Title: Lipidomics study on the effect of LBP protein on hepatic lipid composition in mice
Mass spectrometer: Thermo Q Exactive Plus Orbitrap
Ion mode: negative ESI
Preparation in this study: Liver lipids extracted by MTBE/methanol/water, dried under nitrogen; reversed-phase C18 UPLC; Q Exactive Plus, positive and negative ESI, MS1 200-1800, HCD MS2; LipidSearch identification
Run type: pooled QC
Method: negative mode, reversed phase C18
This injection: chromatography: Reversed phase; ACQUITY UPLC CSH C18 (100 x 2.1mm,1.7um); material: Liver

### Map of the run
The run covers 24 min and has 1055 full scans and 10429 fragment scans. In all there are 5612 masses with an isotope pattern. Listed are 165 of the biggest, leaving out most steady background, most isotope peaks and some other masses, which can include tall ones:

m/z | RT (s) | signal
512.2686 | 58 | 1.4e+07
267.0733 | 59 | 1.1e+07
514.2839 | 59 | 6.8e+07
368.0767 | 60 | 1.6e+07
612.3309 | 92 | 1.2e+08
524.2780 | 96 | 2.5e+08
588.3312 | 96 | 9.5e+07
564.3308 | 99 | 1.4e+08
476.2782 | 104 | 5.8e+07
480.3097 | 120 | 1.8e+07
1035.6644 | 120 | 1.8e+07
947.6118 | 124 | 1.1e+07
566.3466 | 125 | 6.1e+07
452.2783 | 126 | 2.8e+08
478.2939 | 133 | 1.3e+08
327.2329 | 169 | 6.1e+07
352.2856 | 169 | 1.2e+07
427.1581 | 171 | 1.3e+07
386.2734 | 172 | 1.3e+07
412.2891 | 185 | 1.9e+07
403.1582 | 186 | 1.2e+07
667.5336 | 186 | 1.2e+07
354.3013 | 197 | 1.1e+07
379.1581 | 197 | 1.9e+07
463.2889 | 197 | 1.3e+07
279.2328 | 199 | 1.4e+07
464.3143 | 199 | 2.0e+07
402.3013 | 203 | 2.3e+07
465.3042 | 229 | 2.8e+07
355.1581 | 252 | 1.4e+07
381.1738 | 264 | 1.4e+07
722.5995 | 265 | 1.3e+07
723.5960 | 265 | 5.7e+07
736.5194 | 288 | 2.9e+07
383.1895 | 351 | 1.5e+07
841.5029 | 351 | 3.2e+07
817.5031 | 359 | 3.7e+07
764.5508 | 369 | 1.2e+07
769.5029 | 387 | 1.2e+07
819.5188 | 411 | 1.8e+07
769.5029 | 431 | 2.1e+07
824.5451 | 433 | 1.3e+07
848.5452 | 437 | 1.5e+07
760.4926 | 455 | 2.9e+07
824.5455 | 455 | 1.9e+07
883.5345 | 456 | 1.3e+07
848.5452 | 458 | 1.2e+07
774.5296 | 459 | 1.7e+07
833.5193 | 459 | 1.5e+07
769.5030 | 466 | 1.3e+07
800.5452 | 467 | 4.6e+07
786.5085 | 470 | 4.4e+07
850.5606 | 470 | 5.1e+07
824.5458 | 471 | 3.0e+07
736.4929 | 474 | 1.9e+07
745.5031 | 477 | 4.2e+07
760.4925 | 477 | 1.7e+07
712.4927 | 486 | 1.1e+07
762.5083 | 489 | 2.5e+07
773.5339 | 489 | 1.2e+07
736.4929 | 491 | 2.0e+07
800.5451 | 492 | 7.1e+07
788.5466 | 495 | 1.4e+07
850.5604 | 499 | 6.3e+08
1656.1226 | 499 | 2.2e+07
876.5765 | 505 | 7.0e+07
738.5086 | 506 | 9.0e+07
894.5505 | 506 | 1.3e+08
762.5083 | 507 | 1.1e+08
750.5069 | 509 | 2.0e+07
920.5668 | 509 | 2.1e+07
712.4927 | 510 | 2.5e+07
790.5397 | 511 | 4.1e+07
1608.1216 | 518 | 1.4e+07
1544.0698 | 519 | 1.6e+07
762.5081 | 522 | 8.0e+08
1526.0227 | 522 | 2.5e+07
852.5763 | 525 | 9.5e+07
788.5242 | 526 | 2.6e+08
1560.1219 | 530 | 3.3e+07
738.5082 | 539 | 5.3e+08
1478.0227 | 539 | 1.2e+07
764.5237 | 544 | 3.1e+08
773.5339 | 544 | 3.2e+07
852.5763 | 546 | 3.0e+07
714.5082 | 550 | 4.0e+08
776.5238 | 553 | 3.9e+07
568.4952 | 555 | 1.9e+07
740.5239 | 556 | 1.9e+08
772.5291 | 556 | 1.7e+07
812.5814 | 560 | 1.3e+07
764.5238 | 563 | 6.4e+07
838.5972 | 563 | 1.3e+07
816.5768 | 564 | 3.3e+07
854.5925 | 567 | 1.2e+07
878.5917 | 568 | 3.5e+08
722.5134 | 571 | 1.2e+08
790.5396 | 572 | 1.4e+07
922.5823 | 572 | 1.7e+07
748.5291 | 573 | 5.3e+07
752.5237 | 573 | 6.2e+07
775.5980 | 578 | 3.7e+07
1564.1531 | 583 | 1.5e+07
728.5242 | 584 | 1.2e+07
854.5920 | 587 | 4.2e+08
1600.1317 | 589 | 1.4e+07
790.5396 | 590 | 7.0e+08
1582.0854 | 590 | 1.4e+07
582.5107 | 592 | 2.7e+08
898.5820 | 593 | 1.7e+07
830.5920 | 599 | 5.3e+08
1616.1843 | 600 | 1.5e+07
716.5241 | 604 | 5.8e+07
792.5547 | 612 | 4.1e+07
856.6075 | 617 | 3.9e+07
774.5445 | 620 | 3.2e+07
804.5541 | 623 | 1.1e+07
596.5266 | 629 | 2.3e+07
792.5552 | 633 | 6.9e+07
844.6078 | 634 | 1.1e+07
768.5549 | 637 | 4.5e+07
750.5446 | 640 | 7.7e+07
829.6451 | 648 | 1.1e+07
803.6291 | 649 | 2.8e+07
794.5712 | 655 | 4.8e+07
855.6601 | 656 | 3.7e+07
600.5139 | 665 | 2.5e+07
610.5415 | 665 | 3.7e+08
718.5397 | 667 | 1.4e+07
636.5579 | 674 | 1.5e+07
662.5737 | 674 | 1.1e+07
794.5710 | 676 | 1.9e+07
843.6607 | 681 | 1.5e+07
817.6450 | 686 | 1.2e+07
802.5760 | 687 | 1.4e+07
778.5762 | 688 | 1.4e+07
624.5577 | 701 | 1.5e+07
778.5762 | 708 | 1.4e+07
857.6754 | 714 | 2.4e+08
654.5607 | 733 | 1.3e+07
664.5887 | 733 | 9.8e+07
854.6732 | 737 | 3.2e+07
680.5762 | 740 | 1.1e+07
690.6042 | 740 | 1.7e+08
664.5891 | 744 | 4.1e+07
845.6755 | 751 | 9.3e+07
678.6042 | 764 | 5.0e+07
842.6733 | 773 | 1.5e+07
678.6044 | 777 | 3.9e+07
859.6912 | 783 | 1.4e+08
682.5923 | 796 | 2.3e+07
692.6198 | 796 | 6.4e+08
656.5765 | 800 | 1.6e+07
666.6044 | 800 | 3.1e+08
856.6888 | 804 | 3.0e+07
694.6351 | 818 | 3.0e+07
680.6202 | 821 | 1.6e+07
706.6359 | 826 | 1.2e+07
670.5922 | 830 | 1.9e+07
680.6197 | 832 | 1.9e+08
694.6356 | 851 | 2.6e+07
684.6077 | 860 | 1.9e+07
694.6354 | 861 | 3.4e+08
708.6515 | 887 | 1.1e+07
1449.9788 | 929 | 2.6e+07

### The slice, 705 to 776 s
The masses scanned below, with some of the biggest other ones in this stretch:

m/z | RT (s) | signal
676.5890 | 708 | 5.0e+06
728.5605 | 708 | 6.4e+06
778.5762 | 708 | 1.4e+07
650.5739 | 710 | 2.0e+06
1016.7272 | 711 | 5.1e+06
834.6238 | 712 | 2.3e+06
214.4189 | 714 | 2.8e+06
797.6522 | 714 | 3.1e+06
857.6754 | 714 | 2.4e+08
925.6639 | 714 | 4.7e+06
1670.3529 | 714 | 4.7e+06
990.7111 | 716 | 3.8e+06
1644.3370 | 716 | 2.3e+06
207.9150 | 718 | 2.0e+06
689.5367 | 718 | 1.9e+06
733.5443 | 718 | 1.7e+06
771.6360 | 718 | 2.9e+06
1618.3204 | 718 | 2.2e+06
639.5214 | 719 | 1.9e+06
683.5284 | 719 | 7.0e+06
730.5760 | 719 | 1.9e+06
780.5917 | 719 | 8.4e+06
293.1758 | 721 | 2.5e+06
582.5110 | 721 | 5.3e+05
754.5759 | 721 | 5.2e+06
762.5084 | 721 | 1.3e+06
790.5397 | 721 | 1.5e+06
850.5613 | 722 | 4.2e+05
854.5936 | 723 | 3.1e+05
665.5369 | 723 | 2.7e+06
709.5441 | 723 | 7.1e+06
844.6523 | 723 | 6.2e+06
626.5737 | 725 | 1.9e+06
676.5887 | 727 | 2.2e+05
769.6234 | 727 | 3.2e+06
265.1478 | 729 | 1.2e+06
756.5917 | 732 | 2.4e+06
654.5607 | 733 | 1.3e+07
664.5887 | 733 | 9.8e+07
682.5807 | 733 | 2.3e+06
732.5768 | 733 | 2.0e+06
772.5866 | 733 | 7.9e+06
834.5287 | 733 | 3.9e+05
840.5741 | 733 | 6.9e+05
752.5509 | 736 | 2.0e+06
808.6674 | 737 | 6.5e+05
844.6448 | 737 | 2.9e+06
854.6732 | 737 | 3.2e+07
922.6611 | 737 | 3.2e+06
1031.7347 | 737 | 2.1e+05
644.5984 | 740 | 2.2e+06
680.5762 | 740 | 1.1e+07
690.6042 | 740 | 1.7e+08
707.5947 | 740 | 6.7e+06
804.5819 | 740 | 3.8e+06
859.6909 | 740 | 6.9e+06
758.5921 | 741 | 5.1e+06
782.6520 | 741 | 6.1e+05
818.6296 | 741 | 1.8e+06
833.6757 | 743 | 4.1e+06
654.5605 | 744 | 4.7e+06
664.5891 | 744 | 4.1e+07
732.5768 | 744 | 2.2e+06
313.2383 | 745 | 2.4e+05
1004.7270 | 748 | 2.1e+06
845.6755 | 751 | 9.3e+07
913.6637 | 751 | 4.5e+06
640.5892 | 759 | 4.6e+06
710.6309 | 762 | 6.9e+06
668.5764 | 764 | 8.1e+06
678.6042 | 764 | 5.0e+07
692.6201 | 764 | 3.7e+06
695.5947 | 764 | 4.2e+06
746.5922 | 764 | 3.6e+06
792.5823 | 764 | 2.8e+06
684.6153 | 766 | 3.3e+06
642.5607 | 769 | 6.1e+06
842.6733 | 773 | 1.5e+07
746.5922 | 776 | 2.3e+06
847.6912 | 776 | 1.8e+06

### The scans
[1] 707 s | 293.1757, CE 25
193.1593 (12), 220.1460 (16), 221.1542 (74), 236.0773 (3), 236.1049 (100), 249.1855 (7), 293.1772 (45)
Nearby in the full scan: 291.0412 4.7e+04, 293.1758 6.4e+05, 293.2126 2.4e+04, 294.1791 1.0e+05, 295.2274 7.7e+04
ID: Composition C17H25O4-; not identified further. Confidence 1.00.
Fragment ions: 293.1772 precursor; 249.1855 C16H25O2- loss of CO2; 236.1049 C13H16O4-•; 221.1542 C14H21O2- loss of C3H4O2; 220.1460 C14H20O2-•; 193.1593 C13H21O- loss of C4H4O3

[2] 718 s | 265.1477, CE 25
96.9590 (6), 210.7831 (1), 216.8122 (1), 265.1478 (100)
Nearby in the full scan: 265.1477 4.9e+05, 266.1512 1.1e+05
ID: Reads as inorganic or metal-containing ion. This scan alone may not settle the call. Confidence 0.78.

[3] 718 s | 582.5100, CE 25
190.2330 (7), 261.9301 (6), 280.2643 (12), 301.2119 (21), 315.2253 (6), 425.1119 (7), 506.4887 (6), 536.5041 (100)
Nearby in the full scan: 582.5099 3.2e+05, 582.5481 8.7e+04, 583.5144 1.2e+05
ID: Composition C35H68NO5-; not identified further. Confidence 1.00. Class: Sphingolipids.
Fragment ions: 536.5041 C34H66NO3- loss of CH2O2; 280.2643 C18H34NO-

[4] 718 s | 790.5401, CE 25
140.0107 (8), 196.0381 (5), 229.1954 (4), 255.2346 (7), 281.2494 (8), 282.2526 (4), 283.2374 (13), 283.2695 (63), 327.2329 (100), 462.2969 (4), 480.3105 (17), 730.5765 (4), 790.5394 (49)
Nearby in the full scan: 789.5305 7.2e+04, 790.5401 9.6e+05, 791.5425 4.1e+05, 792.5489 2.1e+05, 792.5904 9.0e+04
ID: C45H77NO8P-; most likely C45H78NO8P as [M-H]-. No structure assigned. Confidence 0.99. Class: Glycerophospholipids.
Fragment ions: 790.5394 precursor; 327.2329 C22H31O2-; 281.2494 C18H33O2-; 196.0381 C5H11NO5P-; 140.0107 C2H7NO4P-

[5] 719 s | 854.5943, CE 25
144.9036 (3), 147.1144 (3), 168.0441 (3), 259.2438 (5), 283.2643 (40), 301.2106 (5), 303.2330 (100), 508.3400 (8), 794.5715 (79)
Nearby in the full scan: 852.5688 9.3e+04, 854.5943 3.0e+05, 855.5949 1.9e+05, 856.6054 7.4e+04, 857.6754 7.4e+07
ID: Level 3: PC 18:0_20:4 | C46H84NO8P | [M+HCOO]-. Chain lengths come from the fragments; sn-positions and double-bond positions are open.
Fragment ions: 794.5715 C45H81NO8P- loss of C2H4O2; 508.3400 C25H51NO7P-; 303.2330 C20H31O2-; 283.2643 C18H35O2-; 259.2438 C19H31-

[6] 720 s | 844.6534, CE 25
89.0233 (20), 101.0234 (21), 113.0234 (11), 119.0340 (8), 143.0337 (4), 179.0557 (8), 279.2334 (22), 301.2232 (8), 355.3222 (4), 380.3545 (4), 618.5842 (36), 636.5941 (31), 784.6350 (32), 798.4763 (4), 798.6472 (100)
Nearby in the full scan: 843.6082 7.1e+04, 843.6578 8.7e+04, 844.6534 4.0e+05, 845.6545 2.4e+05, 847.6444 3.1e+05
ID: Composition C47H90NO11-; not identified further. Confidence 0.99.
Fragment ions: 798.6472 C46H88NO9- loss of CH2O2; 636.5941 C40H78NO4-; 618.5842 C40H76NO3-; 355.3222 C22H43O3-; 279.2334 C18H31O2-; 179.0557 C6H11O6-; 119.0340 C4H7O4-; 113.0234 C5H5O3-; 101.0234 C4H5O3-

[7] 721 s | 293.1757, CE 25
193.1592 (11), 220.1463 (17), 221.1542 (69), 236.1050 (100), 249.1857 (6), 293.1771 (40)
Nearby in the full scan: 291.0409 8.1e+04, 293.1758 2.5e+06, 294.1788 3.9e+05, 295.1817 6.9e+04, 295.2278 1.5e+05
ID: Composition C17H25O4-; not identified further. Confidence 1.00.
Fragment ions: 293.1771 precursor; 249.1857 C16H25O2- loss of CO2; 236.1050 C13H16O4-•; 221.1542 C14H21O2- loss of C3H4O2; 220.1463 C14H20O2-•; 193.1592 C13H21O- loss of C4H4O3

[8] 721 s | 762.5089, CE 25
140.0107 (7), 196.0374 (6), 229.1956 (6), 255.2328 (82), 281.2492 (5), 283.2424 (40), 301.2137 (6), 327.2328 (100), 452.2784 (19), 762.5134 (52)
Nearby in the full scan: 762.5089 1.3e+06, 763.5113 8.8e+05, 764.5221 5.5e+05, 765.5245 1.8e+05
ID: Lipid: PE 16:0_22:6 (C43H74NO8P, [M-H]-). Double-bond positions are not determined.
Fragment ions: 762.5134 precursor; 452.2784 C21H43NO7P-; 327.2328 C22H31O2-; 283.2424 C21H31-; 281.2492 C18H33O2-; 255.2328 C16H31O2-; 229.1956 C17H25-; 196.0374 C5H11NO5P-; 140.0107 C2H7NO4P-

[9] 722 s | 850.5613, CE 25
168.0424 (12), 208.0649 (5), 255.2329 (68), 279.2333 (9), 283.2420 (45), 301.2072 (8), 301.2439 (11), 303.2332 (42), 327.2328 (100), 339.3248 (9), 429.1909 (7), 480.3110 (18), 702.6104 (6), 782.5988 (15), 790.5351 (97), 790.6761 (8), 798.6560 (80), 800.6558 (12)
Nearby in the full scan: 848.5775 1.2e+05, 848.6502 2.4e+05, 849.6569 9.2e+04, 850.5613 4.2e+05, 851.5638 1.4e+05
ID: PC 16:0_22:6, C46H80NO8P, [M+HCOO]-; phosphatidylcholine by its class-specific fragments. Double-bond positions are not determined.
Fragment ions: 480.3110 C30H42NO4-; 429.1909 C24H29O7-; 327.2328 C22H31O2-; 303.2332 C20H31O2-; 283.2420 C21H31-; 279.2333 C18H31O2-; 255.2329 C16H31O2-; 168.0424 C4H11NO4P-

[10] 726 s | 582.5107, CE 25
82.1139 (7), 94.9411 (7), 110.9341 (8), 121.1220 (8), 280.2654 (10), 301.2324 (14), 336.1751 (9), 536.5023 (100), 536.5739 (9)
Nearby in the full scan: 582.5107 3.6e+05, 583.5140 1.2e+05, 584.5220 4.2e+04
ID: Composition C35H68NO5-; not identified further. This scan alone may not settle the call.

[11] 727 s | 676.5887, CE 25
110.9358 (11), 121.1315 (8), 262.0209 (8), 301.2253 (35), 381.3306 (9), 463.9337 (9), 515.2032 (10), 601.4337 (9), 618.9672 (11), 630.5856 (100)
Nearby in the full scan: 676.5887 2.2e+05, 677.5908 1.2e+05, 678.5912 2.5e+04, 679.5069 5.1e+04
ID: Ion formula probably C42H78NO5-.

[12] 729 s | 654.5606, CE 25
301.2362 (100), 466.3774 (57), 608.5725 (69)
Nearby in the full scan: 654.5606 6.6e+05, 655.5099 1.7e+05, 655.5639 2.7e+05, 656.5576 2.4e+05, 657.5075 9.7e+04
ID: Composition C40H77ClNO3-; not identified further. This ion alone may not settle the call. Much of the strong signal is not assigned to this ion.

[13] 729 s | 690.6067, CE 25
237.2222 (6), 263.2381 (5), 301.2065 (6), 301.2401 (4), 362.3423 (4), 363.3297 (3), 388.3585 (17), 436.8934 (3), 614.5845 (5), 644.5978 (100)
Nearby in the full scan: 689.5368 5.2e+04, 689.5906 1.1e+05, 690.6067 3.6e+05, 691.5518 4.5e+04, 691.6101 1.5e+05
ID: A weak lead: Cer 42:3;O2, C42H79NO3, [M+HCOO]-. Confidence 0.58.
Fragment ions: 644.5978 C42H78NO3- loss of CH2O2; 388.3585 C26H46NO-; 362.3423 C24H44NO-; 263.2381 C18H31O-; 237.2222 C16H29O-

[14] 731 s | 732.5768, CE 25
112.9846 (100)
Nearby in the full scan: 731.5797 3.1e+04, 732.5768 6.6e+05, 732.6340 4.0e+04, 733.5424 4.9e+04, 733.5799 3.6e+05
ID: Appears at about the same time as scan 12, and the two masses fit one molecule, C40H77NO3, as [M+Cl]- there and [M+CF3COO]- here. A weak lead: Cer 40:2;O2, C40H77NO3, [M+CF3COO]-. This ion alone may not settle the call. Confidence 0.62.
Fragment ions: 112.9846 C2F3O2-

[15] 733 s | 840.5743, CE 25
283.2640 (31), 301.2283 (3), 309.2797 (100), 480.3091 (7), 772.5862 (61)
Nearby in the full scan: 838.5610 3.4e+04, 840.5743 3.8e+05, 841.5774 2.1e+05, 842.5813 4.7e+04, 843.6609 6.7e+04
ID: Ion formula probably C44H84NNaO10P-. This ion alone may not settle the call. Confidence 0.61.
Fragment ions: 772.5862 C43H83NO8P- loss of CHNaO2; 480.3091 C23H47NO7P-; 309.2797 C20H37O2-; 283.2640 C18H35O2-

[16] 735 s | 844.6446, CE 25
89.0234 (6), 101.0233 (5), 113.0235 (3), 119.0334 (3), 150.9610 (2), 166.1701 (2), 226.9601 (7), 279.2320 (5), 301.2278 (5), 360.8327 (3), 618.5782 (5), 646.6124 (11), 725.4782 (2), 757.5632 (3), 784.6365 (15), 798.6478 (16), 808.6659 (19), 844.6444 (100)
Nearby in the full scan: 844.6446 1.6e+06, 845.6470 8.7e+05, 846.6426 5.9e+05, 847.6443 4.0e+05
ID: A weak lead: HexCer 42:2;O2, C48H91NO8, [M+Cl]-. Confidence 0.52.
Fragment ions: 844.6444 precursor; 808.6659 C48H90NO8- loss of HCl; 757.5632 C43H80ClNO7-•; 646.6124 C42H80NO3- loss of C6H11ClO5; 279.2320 C18H31O2-; 226.9601 C5H4ClO8-; 113.0235 C5H5O3-; 89.0234 C3H5O3-

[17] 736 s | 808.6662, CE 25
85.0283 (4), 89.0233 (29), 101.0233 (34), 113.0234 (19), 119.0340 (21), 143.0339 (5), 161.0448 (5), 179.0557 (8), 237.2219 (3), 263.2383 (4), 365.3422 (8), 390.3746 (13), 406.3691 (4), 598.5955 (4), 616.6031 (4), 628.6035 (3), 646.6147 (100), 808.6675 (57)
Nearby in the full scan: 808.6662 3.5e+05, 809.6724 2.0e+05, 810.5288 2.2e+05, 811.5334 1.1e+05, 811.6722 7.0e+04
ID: Comes out with scan 16, and together they fit one molecule, C48H91NO8, as [M+Cl]- there and [M-H]- here. [M-H]- of HexCer 42:2;O2, C48H91NO8. Confidence 0.92.
Fragment ions: 808.6675 precursor; 646.6147 C42H80NO3- loss of C6H10O5; 616.6031 C41H78NO2- loss of C7H12O6; 390.3746 C26H48NO-; 365.3422 C24H45O2-; 179.0557 C6H11O6-; 161.0448 C6H9O5-; 119.0340 C4H7O4-; 113.0234 C5H5O3-; 101.0233 C4H5O3-

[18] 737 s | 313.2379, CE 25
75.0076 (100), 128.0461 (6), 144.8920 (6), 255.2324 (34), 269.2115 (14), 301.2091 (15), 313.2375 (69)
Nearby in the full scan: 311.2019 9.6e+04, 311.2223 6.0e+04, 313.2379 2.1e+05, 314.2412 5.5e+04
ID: C18H33O4-; most likely C18H34O4 as [M-H]-. No structure assigned.

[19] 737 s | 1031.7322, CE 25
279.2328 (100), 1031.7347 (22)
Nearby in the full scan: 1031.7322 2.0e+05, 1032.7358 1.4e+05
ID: Tentatively CCC=CCC=CCC=CCC=CCCCCC(=O)OCC(COP(=O)(O)OCC(CO)OC(=O)CCCCCCCCCCCCCCCCC)OC(=O)CCCCCCCC=CCC=CCCCCC or a related isomer (C60H105O11P, [M-H]-). Confidence 0.51. Class: Glycerophospholipids.
Fragment ions: 1031.7347 precursor; 279.2328 C18H31O2-

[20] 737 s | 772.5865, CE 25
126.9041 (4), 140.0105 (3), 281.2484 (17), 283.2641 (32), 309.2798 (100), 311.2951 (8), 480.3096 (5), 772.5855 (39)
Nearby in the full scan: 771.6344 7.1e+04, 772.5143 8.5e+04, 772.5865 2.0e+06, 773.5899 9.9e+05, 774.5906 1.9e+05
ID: Level 3: PE 18:0_20:1 | C43H84NO8P | [M-H]-. Chain lengths come from the fragments; sn-positions and double-bond positions are open.
Fragment ions: 772.5855 precursor; 480.3096 C23H47NO7P-; 311.2951 C20H39O2-; 309.2798 C20H37O2-; 283.2641 C18H35O2-; 281.2484 C18H33O2-

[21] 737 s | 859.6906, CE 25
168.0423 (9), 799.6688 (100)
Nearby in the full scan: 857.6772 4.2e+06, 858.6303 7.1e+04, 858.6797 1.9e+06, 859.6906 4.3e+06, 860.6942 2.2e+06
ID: C48H96N2O8P-; most likely C47H95N2O6P as [M+HCOO]-. No structure assigned. Confidence 0.90.
Fragment ions: 799.6688 C46H92N2O6P- loss of C2H4O2; 168.0423 C4H11NO4P-

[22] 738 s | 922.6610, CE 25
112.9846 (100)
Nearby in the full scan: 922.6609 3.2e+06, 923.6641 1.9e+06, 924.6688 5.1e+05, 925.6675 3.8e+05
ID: Appears at about the same time as scan 17, and together they fit one molecule, C48H91NO8, as [M-H]- there and [M+CF3COO]- here. A weak lead: HexCer 42:2;O2, C48H91NO8, [M+CF3COO]-. This ion alone may not settle the call. Confidence 0.52.
Fragment ions: 112.9846 C2F3O2-

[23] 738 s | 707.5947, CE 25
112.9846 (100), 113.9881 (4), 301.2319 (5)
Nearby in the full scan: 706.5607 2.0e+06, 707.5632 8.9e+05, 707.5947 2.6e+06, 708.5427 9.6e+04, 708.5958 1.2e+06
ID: Comes out with scan 13, and the two masses fit one molecule, C42H79NO3, as [M+HCOO]- there and [M+NO3]- here. From this scan alone: Candidate ion formulas, none certain: C43H83N2OS2-, score 0.11. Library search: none.

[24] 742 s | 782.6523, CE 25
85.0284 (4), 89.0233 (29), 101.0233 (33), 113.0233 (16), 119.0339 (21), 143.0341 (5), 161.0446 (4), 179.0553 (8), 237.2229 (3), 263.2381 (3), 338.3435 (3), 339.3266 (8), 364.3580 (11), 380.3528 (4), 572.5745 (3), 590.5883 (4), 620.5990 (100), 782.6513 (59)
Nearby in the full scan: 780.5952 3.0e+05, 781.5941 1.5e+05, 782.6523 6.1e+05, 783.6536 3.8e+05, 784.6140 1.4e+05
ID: [M-H]- of HexCer 40:1;O2, C46H89NO8. Confidence 0.97.
Fragment ions: 782.6513 precursor; 620.5990 C40H78NO3- loss of C6H10O5; 590.5883 C39H76NO2- loss of C7H12O6; 364.3580 C24H46NO-; 339.3266 C22H43O2-; 179.0553 C6H11O6-; 161.0446 C6H9O5-; 143.0341 C6H7O4-

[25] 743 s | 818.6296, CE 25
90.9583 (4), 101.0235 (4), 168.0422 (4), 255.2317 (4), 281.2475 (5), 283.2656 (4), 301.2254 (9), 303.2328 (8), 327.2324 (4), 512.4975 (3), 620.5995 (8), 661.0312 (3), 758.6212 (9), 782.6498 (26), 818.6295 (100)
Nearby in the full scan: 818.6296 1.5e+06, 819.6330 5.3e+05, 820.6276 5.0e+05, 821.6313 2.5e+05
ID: Elutes with scan 24, and together they fit one molecule, C46H89NO8, as [M-H]- there and [M+Cl]- here. Going by this scan only: Ion formula probably C45H89NO9P-. This scan alone may not settle the call. Confidence 0.78.
Fragment ions: 818.6295 precursor; 620.5995 C40H78NO3- loss of C5H11O6P; 327.2324 C22H31O2-; 303.2328 C20H31O2-; 281.2475 C18H33O2-; 168.0422 C4H11NO4P-; 101.0235 C4H5O3-; 90.9583 CO3P-

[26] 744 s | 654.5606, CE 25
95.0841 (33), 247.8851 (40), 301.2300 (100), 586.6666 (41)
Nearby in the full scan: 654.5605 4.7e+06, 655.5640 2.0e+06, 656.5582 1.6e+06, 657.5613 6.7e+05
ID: Ion formula probably C40H77ClNO3-. This ion alone may not settle the call.

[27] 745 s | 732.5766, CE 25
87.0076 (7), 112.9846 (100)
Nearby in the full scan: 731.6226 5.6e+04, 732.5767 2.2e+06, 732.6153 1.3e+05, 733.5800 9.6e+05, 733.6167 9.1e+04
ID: Comes out with scan 26, and together they fit one molecule, C40H77NO3, as [M+Cl]- there and [M+CF3COO]- here. A weak lead: Cer 40:2;O2, C40H77NO3, [M+CF3COO]-. This ion alone may not settle the call. Confidence 0.63.
Fragment ions: 112.9846 C2F3O2-

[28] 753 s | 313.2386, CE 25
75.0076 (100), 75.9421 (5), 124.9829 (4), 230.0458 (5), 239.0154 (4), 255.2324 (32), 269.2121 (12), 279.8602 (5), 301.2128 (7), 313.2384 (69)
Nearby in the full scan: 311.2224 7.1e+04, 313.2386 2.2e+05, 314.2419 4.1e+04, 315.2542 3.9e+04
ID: C18H33O4-; most likely C18H34O4 as [M-H]-. No structure assigned.

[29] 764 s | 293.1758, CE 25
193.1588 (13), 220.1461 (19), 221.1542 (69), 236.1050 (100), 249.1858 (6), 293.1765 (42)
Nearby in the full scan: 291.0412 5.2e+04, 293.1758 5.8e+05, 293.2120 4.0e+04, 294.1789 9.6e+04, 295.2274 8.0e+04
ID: Composition C17H25O4-; not identified further. Confidence 1.00.
Fragment ions: 293.1765 precursor; 249.1858 C16H25O2- loss of CO2; 236.1050 C13H16O4-•; 221.1542 C14H21O2- loss of C3H4O2; 220.1461 C14H20O2-•; 193.1588 C13H21O- loss of C4H4O3

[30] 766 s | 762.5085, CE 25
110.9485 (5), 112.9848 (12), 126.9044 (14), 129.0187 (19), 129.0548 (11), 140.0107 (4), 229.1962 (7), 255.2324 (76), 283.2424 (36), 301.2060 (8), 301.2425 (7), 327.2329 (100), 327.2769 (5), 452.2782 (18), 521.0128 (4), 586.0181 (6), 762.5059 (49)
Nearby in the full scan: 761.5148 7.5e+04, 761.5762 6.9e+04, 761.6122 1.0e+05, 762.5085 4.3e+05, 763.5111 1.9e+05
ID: phosphatidylethanolamine; PE 16:0_22:6; C43H74NO8P; [M-H]-. Double-bond positions are not determined.
Fragment ions: 762.5059 precursor; 452.2782 C21H43NO7P-; 327.2329 C22H31O2-; 283.2424 C21H31-; 255.2324 C16H31O2-; 229.1962 C17H25-; 140.0107 C2H7NO4P-; 129.0548 C6H9O3-; 129.0187 C5H5O4-

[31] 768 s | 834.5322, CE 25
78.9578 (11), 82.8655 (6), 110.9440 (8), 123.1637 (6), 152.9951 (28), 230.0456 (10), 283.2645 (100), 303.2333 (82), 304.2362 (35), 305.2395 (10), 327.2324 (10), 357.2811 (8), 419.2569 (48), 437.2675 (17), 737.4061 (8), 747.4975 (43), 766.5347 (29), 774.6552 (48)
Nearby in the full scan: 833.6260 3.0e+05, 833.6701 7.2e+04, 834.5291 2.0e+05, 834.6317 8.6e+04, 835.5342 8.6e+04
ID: Level 3: PS 18:0_22:6 | C46H78NO10P | [M-H]-. Chain lengths come from the fragments; sn-positions and double-bond positions are open.
Fragment ions: 747.4975 C43H72O8P- loss of C3H5NO2; 437.2675 C21H42O7P-; 419.2569 C21H40O6P-; 327.2324 C22H31O2-; 303.2333 C20H31O2-; 283.2645 C18H35O2-; 230.0456 C12H8NO4-; 152.9951 C3H6O5P-

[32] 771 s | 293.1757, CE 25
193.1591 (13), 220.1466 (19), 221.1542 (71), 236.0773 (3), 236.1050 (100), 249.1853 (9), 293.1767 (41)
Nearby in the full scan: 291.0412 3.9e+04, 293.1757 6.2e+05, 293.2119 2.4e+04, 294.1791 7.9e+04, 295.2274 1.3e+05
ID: Composition C17H25O4-; not identified further. Confidence 1.00.
Fragment ions: 293.1767 precursor; 249.1853 C16H25O2- loss of CO2; 236.1050 C13H16O4-•; 221.1542 C14H21O2- loss of C3H4O2; 220.1466 C14H20O2-•; 193.1591 C13H21O- loss of C4H4O3

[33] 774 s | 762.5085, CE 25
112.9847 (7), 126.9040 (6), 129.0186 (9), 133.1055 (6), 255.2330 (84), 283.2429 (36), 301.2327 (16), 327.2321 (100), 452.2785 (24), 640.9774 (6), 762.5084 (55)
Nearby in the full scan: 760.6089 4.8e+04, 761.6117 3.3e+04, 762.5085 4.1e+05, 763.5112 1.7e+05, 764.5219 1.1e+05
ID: C43H73NO8P-; most likely C43H74NO8P as [M-H]-. No structure assigned. Confidence 0.98. Class: Glycerophospholipids.
Fragment ions: 762.5084 precursor; 452.2785 C21H43NO7P-; 327.2321 C22H31O2-; 283.2429 C21H31-; 255.2330 C16H31O2-; 129.0186 C5H5O4-

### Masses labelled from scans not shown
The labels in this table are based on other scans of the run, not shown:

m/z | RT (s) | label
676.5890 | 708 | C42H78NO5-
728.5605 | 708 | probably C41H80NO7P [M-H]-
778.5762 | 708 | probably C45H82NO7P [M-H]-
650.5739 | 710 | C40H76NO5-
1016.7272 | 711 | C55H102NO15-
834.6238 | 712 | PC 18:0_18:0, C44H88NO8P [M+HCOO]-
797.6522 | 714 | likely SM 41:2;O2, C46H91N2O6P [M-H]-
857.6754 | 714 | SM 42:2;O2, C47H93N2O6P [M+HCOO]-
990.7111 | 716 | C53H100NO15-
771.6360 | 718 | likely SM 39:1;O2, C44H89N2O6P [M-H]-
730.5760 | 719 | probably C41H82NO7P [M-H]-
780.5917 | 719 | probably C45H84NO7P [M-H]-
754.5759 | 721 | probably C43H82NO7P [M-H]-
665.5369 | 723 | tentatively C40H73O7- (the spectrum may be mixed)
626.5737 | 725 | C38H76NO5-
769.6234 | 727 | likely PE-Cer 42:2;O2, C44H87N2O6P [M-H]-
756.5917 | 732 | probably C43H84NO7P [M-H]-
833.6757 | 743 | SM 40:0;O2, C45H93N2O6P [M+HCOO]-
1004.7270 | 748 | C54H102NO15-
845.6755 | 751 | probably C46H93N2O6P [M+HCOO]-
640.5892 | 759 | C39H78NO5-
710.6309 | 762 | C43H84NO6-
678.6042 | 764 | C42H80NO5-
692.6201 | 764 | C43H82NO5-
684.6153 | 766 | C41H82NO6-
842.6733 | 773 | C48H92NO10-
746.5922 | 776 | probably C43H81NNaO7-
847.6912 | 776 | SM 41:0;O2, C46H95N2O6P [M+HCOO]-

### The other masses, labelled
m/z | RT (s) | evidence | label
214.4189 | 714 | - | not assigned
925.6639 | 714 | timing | probably [M+HCOO+HCOONa]- of the molecule that gives 857.6754 (SM 42:2;O2)
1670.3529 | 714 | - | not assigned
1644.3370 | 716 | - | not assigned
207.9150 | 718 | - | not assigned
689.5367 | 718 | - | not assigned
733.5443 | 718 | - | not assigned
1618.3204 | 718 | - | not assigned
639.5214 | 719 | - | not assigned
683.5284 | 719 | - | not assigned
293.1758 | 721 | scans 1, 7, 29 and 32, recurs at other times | C17H25O4- (perhaps background, or a peak's tail)
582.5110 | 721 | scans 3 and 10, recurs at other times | C35H68NO5- (perhaps background, or a peak's tail)
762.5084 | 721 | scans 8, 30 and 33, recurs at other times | PE 16:0_22:6, C43H74NO8P [M-H]- (perhaps background, or a peak's tail)
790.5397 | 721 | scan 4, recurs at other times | probably C45H78NO8P [M-H]- (perhaps background, or a peak's tail)
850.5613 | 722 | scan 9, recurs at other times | PC 16:0_22:6, C46H80NO8P [M+HCOO]- (perhaps background, or a peak's tail)
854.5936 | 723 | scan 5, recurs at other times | PC 18:0_20:4, C46H84NO8P [M+HCOO]- (perhaps background, or a peak's tail)
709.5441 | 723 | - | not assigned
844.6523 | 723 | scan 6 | C47H90NO11-
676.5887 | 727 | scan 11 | tentatively C42H78NO5-
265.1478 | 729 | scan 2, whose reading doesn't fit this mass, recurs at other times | not assigned (perhaps background, or a peak's tail)
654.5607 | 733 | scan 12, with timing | probably [M+Cl]- of the molecule that gives 732.5768 (tentatively Cer 40:2;O2)
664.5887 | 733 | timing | probably [M+HCOO]- of the molecule that gives 732.5768 (tentatively Cer 40:2;O2)
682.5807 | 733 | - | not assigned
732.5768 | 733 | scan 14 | tentatively Cer 40:2;O2, C40H77NO3 [M+CF3COO]-
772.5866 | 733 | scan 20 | PE 18:0_20:1, C43H84NO8P [M-H]-
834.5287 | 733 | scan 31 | PS 18:0_22:6, C46H78NO10P [M-H]-
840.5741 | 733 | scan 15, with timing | probably [M-H+HCOONa]- of the molecule that gives 772.5866 (PE 18:0_20:1)
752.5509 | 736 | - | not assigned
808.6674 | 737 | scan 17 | HexCer 42:2;O2, C48H91NO8 [M-H]-
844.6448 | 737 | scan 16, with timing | probably [M+Cl]- of the molecule that gives 808.6674 (HexCer 42:2;O2)
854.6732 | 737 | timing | probably [M+HCOO]- of the molecule that gives 808.6674 (HexCer 42:2;O2)
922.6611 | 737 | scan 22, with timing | probably [M+CF3COO]- of the molecule that gives 808.6674 (HexCer 42:2;O2)
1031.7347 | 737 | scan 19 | tentatively CCC=CCC=CCC=CCC=CCCCCC(=O)OCC(COP(=O)(O)OCC(CO)OC(=O)CCCCCCCCCCCCCCCCC)OC(=O)CCCCCCCC=CCC=CCCCCC or an isomer, C60H105O11P [M-H]-
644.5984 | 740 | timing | probably [M-H]- of the molecule that gives 690.6042 (tentatively Cer 42:3;O2)
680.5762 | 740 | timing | probably [M+Cl]- of the molecule that gives 690.6042 (tentatively Cer 42:3;O2)
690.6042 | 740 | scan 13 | tentatively Cer 42:3;O2, C42H79NO3 [M+HCOO]-
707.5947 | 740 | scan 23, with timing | probably [M+NO3]- of the molecule that gives 690.6042 (tentatively Cer 42:3;O2)
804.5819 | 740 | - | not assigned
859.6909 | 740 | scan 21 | probably C47H95N2O6P [M+HCOO]-
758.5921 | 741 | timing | probably [M+HCOO+HCOONa]- of the molecule that gives 690.6042 (tentatively Cer 42:3;O2)
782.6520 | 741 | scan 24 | HexCer 40:1;O2, C46H89NO8 [M-H]-
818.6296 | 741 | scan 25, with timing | tentatively C45H89NO9P-, though it may just be [M+Cl]- of the molecule that gives 782.6520 (HexCer 40:1;O2)
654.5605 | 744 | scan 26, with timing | probably [M+Cl]- of the molecule that gives 732.5768 (tentatively Cer 40:2;O2)
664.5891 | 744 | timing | probably [M+HCOO]- of the molecule that gives 732.5768 (tentatively Cer 40:2;O2)
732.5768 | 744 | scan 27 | tentatively Cer 40:2;O2, C40H77NO3 [M+CF3COO]-
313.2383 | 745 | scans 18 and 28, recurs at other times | probably C18H34O4 [M-H]- (perhaps background, or a peak's tail)
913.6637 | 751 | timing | probably [M+HCOO+HCOONa]- of the molecule that gives 845.6755 (C46H93N2O6P)
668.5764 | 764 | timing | probably [M+Cl]- of the molecule that gives 678.6042 (C41H79NO3)
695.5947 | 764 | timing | probably [M+NO3]- of the molecule that gives 678.6042 (C41H79NO3)
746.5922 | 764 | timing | probably [M+HCOO+HCOONa]- of the molecule that gives 678.6042 (C41H79NO3)
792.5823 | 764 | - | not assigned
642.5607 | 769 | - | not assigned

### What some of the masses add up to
- At 714 s, 2 masses probably come from one molecule, SM 42:2;O2 (C47H93N2O6P): 857.6754 [M+HCOO]- and 925.6639 [M+HCOO+HCOONa]-.
- At 733 s, 2 masses probably come from one molecule, PE 18:0_20:1 (C43H84NO8P): 772.5866 [M-H]- and 840.5741 [M-H+HCOONa]-.
- At 733 s, 3 masses probably come from one molecule, tentatively Cer 40:2;O2 (C40H77NO3): 732.5768 [M+CF3COO]-, 664.5887 [M+HCOO]- and 654.5607 [M+Cl]-.
- At 737 s, 4 masses probably come from one molecule, HexCer 42:2;O2 (C48H91NO8): 808.6674 [M-H]-, 854.6732 [M+HCOO]-, 844.6448 [M+Cl]- and 922.6611 [M+CF3COO]-.
- At 740 s, 5 masses probably come from one molecule, tentatively Cer 42:3;O2 (C42H79NO3): 690.6042 [M+HCOO]-, 644.5984 [M-H]-, 680.5762 [M+Cl]-, 707.5947 [M+NO3]- and 758.5921 [M+HCOO+HCOONa]-.
- At 744 s, 3 masses probably come from one molecule, tentatively Cer 40:2;O2 (C40H77NO3): 732.5768 [M+CF3COO]-, 664.5891 [M+HCOO]- and 654.5605 [M+Cl]-.
- At 751 s, 2 masses probably come from one molecule, C46H93N2O6P: 845.6755 [M+HCOO]- and 913.6637 [M+HCOO+HCOONa]-.
- At 764 s, 4 masses probably come from one molecule, C41H79NO3: 678.6042 [M+HCOO]-, 668.5764 [M+Cl]-, 695.5947 [M+NO3]- and 746.5922 [M+HCOO+HCOONa]-.